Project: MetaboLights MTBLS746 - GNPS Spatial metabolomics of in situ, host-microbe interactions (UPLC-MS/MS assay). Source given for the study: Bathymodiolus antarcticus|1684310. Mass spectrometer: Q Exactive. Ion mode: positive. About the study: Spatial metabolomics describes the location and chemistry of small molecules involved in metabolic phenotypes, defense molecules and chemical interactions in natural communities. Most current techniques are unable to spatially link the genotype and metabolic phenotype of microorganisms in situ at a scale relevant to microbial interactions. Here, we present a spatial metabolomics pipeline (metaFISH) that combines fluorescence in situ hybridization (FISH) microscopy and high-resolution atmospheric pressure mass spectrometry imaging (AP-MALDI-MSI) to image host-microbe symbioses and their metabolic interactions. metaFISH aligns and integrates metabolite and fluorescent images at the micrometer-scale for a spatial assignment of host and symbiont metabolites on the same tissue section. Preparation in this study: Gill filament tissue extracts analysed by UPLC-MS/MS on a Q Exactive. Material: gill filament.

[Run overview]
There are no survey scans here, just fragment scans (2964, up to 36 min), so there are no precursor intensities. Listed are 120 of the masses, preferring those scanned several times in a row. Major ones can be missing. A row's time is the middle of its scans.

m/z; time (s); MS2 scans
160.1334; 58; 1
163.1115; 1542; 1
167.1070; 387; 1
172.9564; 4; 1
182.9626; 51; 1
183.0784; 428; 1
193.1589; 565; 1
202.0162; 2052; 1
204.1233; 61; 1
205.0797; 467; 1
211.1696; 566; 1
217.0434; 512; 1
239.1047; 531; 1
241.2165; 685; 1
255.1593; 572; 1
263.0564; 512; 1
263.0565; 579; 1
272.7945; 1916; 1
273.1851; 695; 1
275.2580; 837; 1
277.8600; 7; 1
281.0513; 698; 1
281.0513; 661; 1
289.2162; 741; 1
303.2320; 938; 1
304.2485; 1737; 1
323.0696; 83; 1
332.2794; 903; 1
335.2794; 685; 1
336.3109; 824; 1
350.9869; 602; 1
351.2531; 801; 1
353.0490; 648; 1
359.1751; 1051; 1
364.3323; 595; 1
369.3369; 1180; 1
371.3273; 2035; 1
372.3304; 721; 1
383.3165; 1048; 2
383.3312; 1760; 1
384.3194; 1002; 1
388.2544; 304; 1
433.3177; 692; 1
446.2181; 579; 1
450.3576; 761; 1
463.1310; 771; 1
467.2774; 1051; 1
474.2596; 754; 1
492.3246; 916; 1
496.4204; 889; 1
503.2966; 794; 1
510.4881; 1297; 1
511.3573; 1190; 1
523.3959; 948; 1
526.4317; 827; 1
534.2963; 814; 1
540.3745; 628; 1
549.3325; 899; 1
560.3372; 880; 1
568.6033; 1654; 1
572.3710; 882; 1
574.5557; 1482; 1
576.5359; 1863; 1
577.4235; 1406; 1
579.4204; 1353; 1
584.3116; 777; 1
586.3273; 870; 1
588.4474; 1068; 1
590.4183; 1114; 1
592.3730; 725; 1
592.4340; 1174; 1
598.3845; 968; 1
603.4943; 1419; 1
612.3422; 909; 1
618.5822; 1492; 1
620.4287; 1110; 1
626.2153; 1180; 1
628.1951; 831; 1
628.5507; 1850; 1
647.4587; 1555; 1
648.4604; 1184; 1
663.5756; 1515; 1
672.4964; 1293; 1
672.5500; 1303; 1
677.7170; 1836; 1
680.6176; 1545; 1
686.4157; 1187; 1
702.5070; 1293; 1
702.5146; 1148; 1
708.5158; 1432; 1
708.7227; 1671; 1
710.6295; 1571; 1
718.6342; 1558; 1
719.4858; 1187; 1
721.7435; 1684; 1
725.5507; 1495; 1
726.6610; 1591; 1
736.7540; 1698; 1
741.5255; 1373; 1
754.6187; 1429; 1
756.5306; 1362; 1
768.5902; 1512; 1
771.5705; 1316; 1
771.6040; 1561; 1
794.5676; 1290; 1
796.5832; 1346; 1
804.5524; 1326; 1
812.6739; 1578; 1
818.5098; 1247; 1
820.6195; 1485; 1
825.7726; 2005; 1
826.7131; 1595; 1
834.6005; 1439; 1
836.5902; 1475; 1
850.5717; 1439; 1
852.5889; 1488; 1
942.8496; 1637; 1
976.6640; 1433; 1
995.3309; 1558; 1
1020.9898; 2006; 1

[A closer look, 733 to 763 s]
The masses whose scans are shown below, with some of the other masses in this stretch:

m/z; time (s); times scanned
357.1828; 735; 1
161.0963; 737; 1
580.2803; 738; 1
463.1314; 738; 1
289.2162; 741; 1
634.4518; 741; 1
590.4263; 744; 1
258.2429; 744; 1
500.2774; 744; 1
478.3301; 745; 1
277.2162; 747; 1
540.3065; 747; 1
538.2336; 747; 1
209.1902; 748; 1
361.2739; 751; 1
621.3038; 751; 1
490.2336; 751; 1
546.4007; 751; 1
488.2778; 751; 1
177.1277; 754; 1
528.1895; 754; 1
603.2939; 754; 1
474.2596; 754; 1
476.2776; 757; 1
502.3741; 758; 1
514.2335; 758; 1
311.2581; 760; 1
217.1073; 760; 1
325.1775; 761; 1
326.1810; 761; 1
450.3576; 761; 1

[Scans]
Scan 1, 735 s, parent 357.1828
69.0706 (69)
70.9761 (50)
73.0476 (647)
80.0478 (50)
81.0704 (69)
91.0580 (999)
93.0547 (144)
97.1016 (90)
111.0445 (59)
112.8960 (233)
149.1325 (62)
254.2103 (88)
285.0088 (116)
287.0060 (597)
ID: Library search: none. No confident formula. Low-mass fragments fit 149.1325 C11H17+, 111.0445 C6H7O2+, 97.1016 C7H13+, 93.0547 C3H9O3+, 81.0704 C6H9+, 69.0706 C5H9+.

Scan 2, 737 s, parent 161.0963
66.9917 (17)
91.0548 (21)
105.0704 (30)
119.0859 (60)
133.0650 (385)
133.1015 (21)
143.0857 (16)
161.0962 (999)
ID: Ion formula C11H13O+; adduct and structure open. Confidence 1.00.
Fragment ions: 91.0548 C7H7+ (loss of C4H6O); 105.0704 C8H9+ (loss of C3H4O); 119.0859 C9H11+ (loss of C2H2O); 133.0650 C9H9O+ (loss of C2H4); 133.1015 C10H13+ (loss of CO); 143.0857 C11H11+ (loss of H2O); 161.0962 C11H13O+ (precursor)

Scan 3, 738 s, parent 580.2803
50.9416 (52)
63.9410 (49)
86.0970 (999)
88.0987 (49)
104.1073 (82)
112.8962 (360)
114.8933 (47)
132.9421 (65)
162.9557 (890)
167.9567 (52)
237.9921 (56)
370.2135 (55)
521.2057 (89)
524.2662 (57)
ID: Tentatively the lipid LPC 20:5 (C28H48NO7P, [M+K]+). Confidence 0.52.
Fragment ions: 86.0970 C5H12N+; 104.1073 C5H14NO+; 162.9557 C2H5KO4P+

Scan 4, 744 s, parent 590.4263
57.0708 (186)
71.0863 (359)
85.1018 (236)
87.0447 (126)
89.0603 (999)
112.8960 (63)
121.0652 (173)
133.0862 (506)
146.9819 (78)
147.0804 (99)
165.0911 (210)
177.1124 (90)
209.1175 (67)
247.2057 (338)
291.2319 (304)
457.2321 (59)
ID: [M+NH4]+ of C31H56O9; a weak lead is CCCCCCCCCc1ccc(OCCOCCOCCOCCOCCOCCOCCOCCO)cc1 or something close to it. Confidence 0.53. Class: Phenol ethers.
Possible structures for C31H56O9 [M+NH4]+ (probability): 42% CCCCCCCCCc1ccc(OCCOCCOCCOCCOCCOCCOCCOCCO)cc1; 7% CCCCCCC(C)(C)c1ccc(OCCOCCOCCOCCOCCOCCOCCOCCO)cc1; 3% CCC(C)CCC(CC)c1ccc(OCCOCCOCCOCCOCCOCCOCCOCCO)cc1; 48% other
Fragment ions: 57.0708 C4H9+; 71.0863 C5H11+; 85.1018 C6H13+; 87.0447 C4H7O2+; 121.0652 C8H9O+; 147.0804 C10H11O+; 165.0911 C10H13O2+; 209.1175 C12H17O3+; 247.2057 C17H27O+

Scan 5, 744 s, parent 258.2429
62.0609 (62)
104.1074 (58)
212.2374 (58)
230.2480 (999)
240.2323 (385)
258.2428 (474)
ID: Ion C15H32NO2+, likely [M+H]+ of C15H31NO2; structure open. Confidence 0.92. Class: Carboxylic acids and derivatives.
Possible structures for C15H31NO2 [M+H]+ (probability): 20% CCCCCCCCCCCCN(C=O)CCO (in silico); 80% other
Fragment ions: 62.0609 C2H8NO+ (loss of C13H24O); 104.1074 C5H14NO+ (loss of C10H18O); 212.2374 C14H30N+ (loss of CH2O2); 230.2480 C14H32NO+ (loss of CO); 240.2323 C15H30NO+ (loss of H2O); 258.2428 C15H32NO2+ (precursor)

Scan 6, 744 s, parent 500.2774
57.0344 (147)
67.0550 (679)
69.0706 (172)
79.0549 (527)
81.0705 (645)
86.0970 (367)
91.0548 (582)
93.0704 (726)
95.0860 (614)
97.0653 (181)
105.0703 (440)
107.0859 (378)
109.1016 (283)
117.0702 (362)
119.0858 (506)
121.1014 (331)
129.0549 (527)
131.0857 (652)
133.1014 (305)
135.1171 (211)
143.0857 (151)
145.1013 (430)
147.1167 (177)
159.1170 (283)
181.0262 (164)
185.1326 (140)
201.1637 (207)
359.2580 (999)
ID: Lipid: LPE 20:5 (C25H42NO7P, [M+H]+).
Fragment ions: 57.0344 C3H5O+; 67.0550 C5H7+; 69.0706 C5H9+; 79.0549 C6H7+; 81.0705 C6H9+; 91.0548 C7H7+; 93.0704 C7H9+; 95.0860 C7H11+; 97.0653 C6H9O+; 105.0703 C8H9+; 107.0859 C8H11+; 109.1016 C8H13+; 117.0702 C9H9+; 119.0858 C9H11+; 121.1014 C9H13+; 129.0549 C6H9O3+; 131.0857 C10H11+; 133.1014 C10H13+; 135.1171 C10H15+; 143.0857 C11H11+; 145.1013 C11H13+; 147.1167 C11H15+; 159.1170 C12H15+; 181.0262 C5H10O5P+; 185.1326 C14H17+; 201.1637 C15H21+

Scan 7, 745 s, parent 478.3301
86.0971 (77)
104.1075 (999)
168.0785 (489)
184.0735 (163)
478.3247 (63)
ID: Probably LPC O-16:2, C24H48NO6P, as [M+H]+. Confidence 0.77.
Fragment ions: 86.0971 C5H12N+; 104.1075 C5H14NO+; 168.0785 C5H15NO3P+; 184.0735 C5H15NO4P+

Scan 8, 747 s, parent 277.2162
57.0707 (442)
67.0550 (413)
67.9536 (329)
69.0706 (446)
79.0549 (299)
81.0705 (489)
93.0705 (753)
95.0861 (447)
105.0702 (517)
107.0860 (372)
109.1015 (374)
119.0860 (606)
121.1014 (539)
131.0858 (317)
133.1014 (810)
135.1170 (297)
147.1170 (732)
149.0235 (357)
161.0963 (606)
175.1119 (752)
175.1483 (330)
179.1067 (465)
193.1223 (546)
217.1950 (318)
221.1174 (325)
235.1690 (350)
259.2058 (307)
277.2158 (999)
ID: Ion formula C18H29O2+; adduct and structure open. Confidence 1.00.
Fragment ions: 57.0707 C4H9+; 67.0550 C5H7+; 69.0706 C5H9+; 79.0549 C6H7+ (loss of C12H22O2); 81.0705 C6H9+ (loss of C12H20O2); 93.0705 C7H9+ (loss of C11H20O2); 95.0861 C7H11+ (loss of C11H18O2); 105.0702 C8H9+ (loss of C10H20O2); 107.0860 C8H11+ (loss of C10H18O2); 109.1015 C8H13+ (loss of C10H16O2); 119.0860 C9H11+ (loss of C9H18O2); 121.1014 C9H13+ (loss of C9H16O2); 131.0858 C10H11+ (loss of C8H18O2); 133.1014 C10H13+ (loss of C8H16O2); 135.1170 C10H15+ (loss of C8H14O2); 147.1170 C11H15+ (loss of C7H14O2); 161.0963 C11H13O+ (loss of C7H16O); 175.1119 C12H15O+ (loss of C6H14O); 175.1483 C13H19+ (loss of C5H10O2); 179.1067 C11H15O2+ (loss of C7H14); 193.1223 C12H17O2+ (loss of C6H12); 217.1950 C16H25+ (loss of C2H4O2); 259.2058 C18H27O+ (loss of H2O); 277.2158 C18H29O2+ (precursor)

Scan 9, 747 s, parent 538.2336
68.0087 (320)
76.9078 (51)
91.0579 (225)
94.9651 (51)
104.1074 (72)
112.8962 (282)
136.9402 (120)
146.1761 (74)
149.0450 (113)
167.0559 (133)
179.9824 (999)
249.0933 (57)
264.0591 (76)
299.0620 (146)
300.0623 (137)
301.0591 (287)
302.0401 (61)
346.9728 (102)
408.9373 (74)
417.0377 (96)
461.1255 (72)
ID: Appears at about the same time as scan 6, and together they fit one molecule, C25H42NO7P, as [M+H]+ there and [M+K]+ here. The ion is then C25H42KNO7P+.

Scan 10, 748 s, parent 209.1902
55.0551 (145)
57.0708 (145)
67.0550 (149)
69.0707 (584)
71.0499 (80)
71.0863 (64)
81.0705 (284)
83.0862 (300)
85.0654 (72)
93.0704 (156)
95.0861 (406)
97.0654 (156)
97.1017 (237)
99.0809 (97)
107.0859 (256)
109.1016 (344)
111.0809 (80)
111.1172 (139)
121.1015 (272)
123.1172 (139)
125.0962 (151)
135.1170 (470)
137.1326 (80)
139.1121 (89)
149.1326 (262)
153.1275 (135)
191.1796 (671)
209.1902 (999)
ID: Lipid FA 14:1 (C14H26O2, [M+H-H2O]+), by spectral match. Compound class: fatty acid.
Fragment ions: 81.0705 C6H9+ (loss of C8H16O); 83.0862 C6H11+ (loss of C8H14O); 85.0654 C5H9O+ (loss of C9H16); 93.0704 C7H9+ (loss of C7H16O); 95.0861 C7H11+ (loss of C7H14O); 97.0654 C6H9O+ (loss of C8H16); 97.1017 C7H13+ (loss of C7H12O); 99.0809 C6H11O+ (loss of C8H14); 107.0859 C8H11+ (loss of C6H14O); 109.1016 C8H13+ (loss of C6H12O); 111.0809 C7H11O+ (loss of C7H14); 111.1172 C8H15+ (loss of C6H10O); 121.1015 C9H13+ (loss of C5H12O); 123.1172 C9H15+ (loss of C5H10O); 125.0962 C8H13O+ (loss of C6H12); 135.1170 C10H15+ (loss of C4H10O); 137.1326 C10H17+ (loss of C4H8O); 139.1121 C9H15O+ (loss of C5H10); 149.1326 C11H17+ (loss of C3H8O); 153.1275 C10H17O+ (loss of C4H8); 191.1796 C14H23+ (loss of H2O); 209.1902 C14H25O+ (precursor)

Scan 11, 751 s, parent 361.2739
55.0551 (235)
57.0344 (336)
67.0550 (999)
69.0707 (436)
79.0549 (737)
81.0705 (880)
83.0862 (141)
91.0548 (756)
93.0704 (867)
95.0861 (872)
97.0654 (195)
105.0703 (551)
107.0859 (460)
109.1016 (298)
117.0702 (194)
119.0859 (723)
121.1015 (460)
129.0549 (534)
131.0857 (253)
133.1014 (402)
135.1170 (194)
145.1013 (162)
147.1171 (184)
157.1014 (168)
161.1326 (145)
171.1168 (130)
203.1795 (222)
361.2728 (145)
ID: Ion formula C23H37O3+; adduct and structure open. Confidence 1.00.
Fragment ions: 55.0551 C4H7+; 57.0344 C3H5O+; 67.0550 C5H7+; 69.0707 C5H9+; 79.0549 C6H7+; 81.0705 C6H9+; 83.0862 C6H11+; 91.0548 C7H7+; 93.0704 C7H9+; 95.0861 C7H11+; 97.0654 C6H9O+; 105.0703 C8H9+; 107.0859 C8H11+; 109.1016 C8H13+; 117.0702 C9H9+; 119.0859 C9H11+; 121.1015 C9H13+; 129.0549 C6H9O3+; 131.0857 C10H11+; 133.1014 C10H13+; 135.1170 C10H15+; 145.1013 C11H13+; 147.1171 C11H15+; 157.1014 C12H13+; 161.1326 C12H17+; 171.1168 C13H15+ (loss of C10H22O3); 203.1795 C15H23+ (loss of C8H14O3); 361.2728 C23H37O3+ (precursor)

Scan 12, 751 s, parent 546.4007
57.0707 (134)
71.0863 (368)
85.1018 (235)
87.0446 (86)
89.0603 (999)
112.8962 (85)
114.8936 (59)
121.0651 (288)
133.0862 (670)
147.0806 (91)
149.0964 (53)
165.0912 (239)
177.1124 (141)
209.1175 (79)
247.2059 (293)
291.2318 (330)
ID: Ion C29H56NO8+, likely [M+NH4]+ of C29H52O8; structure open. Confidence 0.98.
Possible structures for C29H52O8 [M+NH4]+ (probability): 49% CCCCCCCCCc1ccc(OCCOCCOCCOCCOCCOCCOCCO)cc1; 6% CCCCCCC(C)(C)c1ccc(OCCOCCOCCOCCOCCOCCOCCO)cc1; 5% CCC(C)CCC(CC)c1ccc(OCCOCCOCCOCCOCCOCCOCCO)cc1; 3% CC(C)CCCCCCc1ccc(OCCOCCOCCOCCOCCOCCOCCO)cc1; 37% other
Fragment ions: 57.0707 C4H9+; 71.0863 C5H11+; 85.1018 C6H13+; 87.0446 C4H7O2+; 121.0651 C8H9O+; 147.0806 C10H11O+; 149.0964 C10H13O+; 165.0912 C10H13O2+; 209.1175 C12H17O3+; 247.2059 C17H27O+

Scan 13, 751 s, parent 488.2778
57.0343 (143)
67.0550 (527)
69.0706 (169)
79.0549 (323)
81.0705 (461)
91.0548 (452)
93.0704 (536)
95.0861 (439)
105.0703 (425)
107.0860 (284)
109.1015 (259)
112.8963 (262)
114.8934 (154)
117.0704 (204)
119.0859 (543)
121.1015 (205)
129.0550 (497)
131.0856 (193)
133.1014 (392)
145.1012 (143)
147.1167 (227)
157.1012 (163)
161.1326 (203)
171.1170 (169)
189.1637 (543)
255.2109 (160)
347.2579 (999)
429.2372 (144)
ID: [M+H]+ of LPE 19:4, C24H42NO7P (rule-based lipid annotation).
Fragment ions: 57.0343 C3H5O+; 67.0550 C5H7+; 69.0706 C5H9+; 79.0549 C6H7+; 81.0705 C6H9+; 91.0548 C7H7+; 93.0704 C7H9+; 95.0861 C7H11+; 105.0703 C8H9+; 107.0860 C8H11+; 109.1015 C8H13+; 117.0704 C9H9+; 119.0859 C9H11+; 121.1015 C9H13+; 129.0550 C6H9O3+; 131.0856 C10H11+; 133.1014 C10H13+; 145.1012 C11H13+; 147.1167 C11H15+; 157.1012 C12H13+; 161.1326 C12H17+; 171.1170 C13H15+; 189.1637 C14H21+; 255.2109 C19H27+

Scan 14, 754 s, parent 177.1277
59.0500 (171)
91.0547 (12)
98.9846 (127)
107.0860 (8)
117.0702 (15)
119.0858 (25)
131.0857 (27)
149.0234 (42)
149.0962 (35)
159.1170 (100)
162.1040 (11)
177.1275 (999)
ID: Ion formula C12H17O+; adduct and structure open. Confidence 0.98.
Fragment ions: 59.0500 C3H7O+ (loss of C9H10); 91.0547 C7H7+ (loss of C5H10O); 107.0860 C8H11+ (loss of C4H6O); 117.0702 C9H9+ (loss of C3H8O); 119.0858 C9H11+ (loss of C3H6O); 131.0857 C10H11+ (loss of C2H6O); 149.0962 C10H13O+ (loss of C2H4); 159.1170 C12H15+ (loss of H2O); 177.1275 C12H17O+ (precursor)

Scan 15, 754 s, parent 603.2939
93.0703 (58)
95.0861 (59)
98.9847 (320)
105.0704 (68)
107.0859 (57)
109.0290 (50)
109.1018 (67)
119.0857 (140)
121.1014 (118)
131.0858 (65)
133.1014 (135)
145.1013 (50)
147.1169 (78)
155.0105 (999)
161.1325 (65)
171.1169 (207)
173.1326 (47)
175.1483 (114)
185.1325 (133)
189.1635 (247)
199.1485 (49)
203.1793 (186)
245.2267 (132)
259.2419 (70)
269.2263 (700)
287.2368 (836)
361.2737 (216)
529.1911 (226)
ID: Best ion formula, uncertain: C29H48O11P+. Confidence 0.69.
Fragment ions: 93.0703 C7H9+; 95.0861 C7H11+; 98.9847 H4O4P+; 105.0704 C8H9+; 107.0859 C8H11+; 109.0290 C6H5O2+; 109.1018 C8H13+; 119.0857 C9H11+; 121.1014 C9H13+; 131.0858 C10H11+; 133.1014 C10H13+; 145.1013 C11H13+; 147.1169 C11H15+; 155.0105 C3H8O5P+; 161.1325 C12H17+; 171.1169 C13H15+; 173.1326 C13H17+; 175.1483 C13H19+; 185.1325 C14H17+; 189.1635 C14H21+; 199.1485 C15H19+; 203.1793 C15H23+; 245.2267 C18H29+

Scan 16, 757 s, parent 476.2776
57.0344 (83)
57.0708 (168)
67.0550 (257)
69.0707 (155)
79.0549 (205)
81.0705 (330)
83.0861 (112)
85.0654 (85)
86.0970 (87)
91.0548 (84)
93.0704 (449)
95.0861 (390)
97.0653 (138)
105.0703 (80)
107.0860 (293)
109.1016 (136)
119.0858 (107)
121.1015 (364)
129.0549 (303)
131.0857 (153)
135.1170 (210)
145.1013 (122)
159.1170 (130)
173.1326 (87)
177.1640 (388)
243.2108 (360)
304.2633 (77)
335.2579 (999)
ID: [M+H]+ of LPE 18:3, C23H42NO7P (rule-based lipid annotation).
Fragment ions: 57.0344 C3H5O+; 57.0708 C4H9+; 67.0550 C5H7+; 69.0707 C5H9+; 79.0549 C6H7+; 81.0705 C6H9+; 83.0861 C6H11+; 85.0654 C5H9O+; 91.0548 C7H7+; 93.0704 C7H9+; 95.0861 C7H11+; 97.0653 C6H9O+; 105.0703 C8H9+; 107.0860 C8H11+; 109.1016 C8H13+; 119.0858 C9H11+; 121.1015 C9H13+; 129.0549 C6H9O3+; 131.0857 C10H11+; 135.1170 C10H15+; 145.1013 C11H13+; 159.1170 C12H15+; 173.1326 C13H17+; 177.1640 C13H21+; 243.2108 C18H27+

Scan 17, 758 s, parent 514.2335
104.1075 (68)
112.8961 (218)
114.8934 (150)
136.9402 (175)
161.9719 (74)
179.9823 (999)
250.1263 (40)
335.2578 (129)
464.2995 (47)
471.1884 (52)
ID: Elutes with scan 16, and the two masses fit one molecule, C23H42NO7P, as [M+H]+ there and [M+K]+ here. Probably LPE 18:3, C23H42NO7P, as [M+K]+. Another ion of the same compound would help confirm this. Confidence 0.77.
Fragment ions: 104.1075 C5H14NO+; 161.9719 C2H6KNO3P+; 179.9823 C2H8KNO4P+

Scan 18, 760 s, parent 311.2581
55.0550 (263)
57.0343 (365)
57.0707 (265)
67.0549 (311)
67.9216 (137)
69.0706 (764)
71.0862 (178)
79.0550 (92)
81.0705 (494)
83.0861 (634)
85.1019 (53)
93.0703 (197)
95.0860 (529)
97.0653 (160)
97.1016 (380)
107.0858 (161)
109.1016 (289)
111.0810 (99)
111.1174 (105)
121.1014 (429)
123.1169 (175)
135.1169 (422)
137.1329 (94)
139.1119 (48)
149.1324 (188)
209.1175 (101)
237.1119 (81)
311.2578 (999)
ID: Ion C19H35O3+, likely [M+H-H2O]+ of C19H36O4; structure open. Confidence 0.89. Class: Glycerolipids.
Fragment ions: 55.0550 C4H7+; 57.0343 C3H5O+; 57.0707 C4H9+; 67.0549 C5H7+; 69.0706 C5H9+; 71.0862 C5H11+; 79.0550 C6H7+; 81.0705 C6H9+; 83.0861 C6H11+; 85.1019 C6H13+; 93.0703 C7H9+; 95.0860 C7H11+; 97.0653 C6H9O+; 97.1016 C7H13+; 107.0858 C8H11+; 109.1016 C8H13+; 111.0810 C7H11O+; 111.1174 C8H15+; 121.1014 C9H13+ (loss of C10H22O3); 123.1169 C9H15+ (loss of C10H20O3); 135.1169 C10H15+ (loss of C9H20O3); 137.1329 C10H17+ (loss of C9H18O3); 139.1119 C9H15O+ (loss of C10H20O2); 149.1324 C11H17+ (loss of C8H18O3); 311.2578 C19H35O3+ (precursor)

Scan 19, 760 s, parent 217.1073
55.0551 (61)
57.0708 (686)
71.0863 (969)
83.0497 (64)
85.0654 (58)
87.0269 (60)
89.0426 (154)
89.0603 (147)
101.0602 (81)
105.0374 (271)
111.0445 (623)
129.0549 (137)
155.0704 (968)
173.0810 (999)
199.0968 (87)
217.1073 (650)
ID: Best ion formula, uncertain: C10H17O5+. Confidence 0.79.
Fragment ions: 55.0551 C4H7+ (loss of C6H10O5); 57.0708 C4H9+ (loss of C6H8O5); 71.0863 C5H11+ (loss of C5H6O5); 83.0497 C5H7O+ (loss of C5H10O4); 85.0654 C5H9O+ (loss of C5H8O4); 89.0603 C4H9O2+ (loss of C6H8O3); 101.0602 C5H9O2+ (loss of C5H8O3); 111.0445 C6H7O2+ (loss of C4H10O3); 129.0549 C6H9O3+ (loss of C4H8O2); 155.0704 C8H11O3+ (loss of C2H6O2); 173.0810 C8H13O4+ (loss of C2H4O); 199.0968 C10H15O4+ (loss of H2O); 217.1073 C10H17O5+ (precursor)

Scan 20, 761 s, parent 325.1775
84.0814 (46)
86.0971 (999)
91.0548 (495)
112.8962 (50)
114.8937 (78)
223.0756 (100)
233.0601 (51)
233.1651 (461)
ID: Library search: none. No confident formula. Low-mass fragments fit 91.0548 C7H7+, 86.0971 C5H12N+. Often a marker: 91.0548 (benzyl or tropylium), 86.0971 (leucine or isoleucine immonium); isomers are possible.

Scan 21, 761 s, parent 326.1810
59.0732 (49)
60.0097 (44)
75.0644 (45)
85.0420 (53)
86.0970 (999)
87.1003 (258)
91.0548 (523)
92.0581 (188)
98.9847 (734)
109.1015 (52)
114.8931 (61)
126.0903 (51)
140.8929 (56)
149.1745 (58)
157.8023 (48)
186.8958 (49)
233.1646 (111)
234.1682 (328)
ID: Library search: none. No confident formula. Low-mass fragments fit 109.1015 C8H13+, 91.0548 C7H7+, 86.0970 C5H12N+. Often a marker: 91.0548 (benzyl or tropylium), 86.0970 (leucine or isoleucine immonium); isomers are possible.

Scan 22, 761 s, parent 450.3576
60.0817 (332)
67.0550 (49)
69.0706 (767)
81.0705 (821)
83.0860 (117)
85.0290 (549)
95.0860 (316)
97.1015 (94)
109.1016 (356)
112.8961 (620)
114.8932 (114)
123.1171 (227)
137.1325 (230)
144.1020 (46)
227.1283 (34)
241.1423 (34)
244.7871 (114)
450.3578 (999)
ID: Ion formula C27H48NO4+; adduct and structure open. Confidence 0.99.
Fragment ions: 60.0817 C3H10N+; 67.0550 C5H7+; 69.0706 C5H9+; 81.0705 C6H9+; 83.0860 C6H11+; 85.0290 C4H5O2+; 95.0860 C7H11+; 97.1015 C7H13+; 109.1016 C8H13+; 123.1171 C9H15+; 137.1325 C10H17+; 144.1020 C7H14NO2+; 227.1283 C12H19O4+; 450.3578 C27H48NO4+ (precursor)

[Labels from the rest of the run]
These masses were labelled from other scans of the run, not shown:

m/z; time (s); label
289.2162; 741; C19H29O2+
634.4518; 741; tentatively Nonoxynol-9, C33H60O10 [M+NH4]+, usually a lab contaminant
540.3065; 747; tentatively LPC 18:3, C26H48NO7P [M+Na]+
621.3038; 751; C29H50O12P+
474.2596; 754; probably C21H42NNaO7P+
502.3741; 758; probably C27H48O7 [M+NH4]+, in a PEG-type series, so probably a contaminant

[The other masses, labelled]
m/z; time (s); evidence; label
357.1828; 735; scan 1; unknown
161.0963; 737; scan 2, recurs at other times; C11H13O+ (perhaps background, or a peak's tail)
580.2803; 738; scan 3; tentatively LPC 20:5, C28H48NO7P [M+K]+
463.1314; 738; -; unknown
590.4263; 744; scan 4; tentatively CCCCCCCCCc1ccc(OCCOCCOCCOCCOCCOCCOCCOCCO)cc1 or an isomer, C31H56O9 [M+NH4]+, usually a lab contaminant
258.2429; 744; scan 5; probably C15H31NO2 [M+H]+
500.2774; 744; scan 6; LPE 20:5, C25H42NO7P [M+H]+
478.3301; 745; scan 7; likely LPC O-16:2, C24H48NO6P [M+H]+
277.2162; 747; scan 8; C18H29O2+
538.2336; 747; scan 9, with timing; probably [M+K]+ of the molecule that gives 500.2774 (LPE 20:5)
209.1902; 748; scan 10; putatively FA 14:1, C14H26O2 [M+H-H2O]+
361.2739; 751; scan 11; C23H37O3+
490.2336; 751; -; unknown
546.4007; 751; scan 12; probably C29H52O8 [M+NH4]+, in a PEG-type series, so probably a contaminant
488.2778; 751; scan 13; LPE 19:4, C24H42NO7P [M+H]+
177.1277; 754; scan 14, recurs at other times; C12H17O+ (perhaps background, or a peak's tail)
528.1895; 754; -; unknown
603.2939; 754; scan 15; tentatively C29H48O11P+
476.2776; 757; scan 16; LPE 18:3, C23H42NO7P [M+H]+
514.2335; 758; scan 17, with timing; probably [M+K]+ of the molecule that gives 476.2776 (LPE 18:3)
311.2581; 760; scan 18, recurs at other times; probably C19H36O4 [M+H-H2O]+ (perhaps background, or a peak's tail)
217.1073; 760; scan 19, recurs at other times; tentatively C10H17O5+ (perhaps background, or a peak's tail)
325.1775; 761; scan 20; unknown
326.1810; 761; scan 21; unknown
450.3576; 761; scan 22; C27H48NO4+

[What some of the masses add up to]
- At 744 s, 2 masses probably come from one molecule, LPE 20:5 (C25H42NO7P): 500.2774 [M+H]+ and 538.2336 [M+K]+.
- At 757 s, 2 masses probably come from one molecule, LPE 18:3 (C23H42NO7P): 476.2776 [M+H]+ and 514.2335 [M+K]+.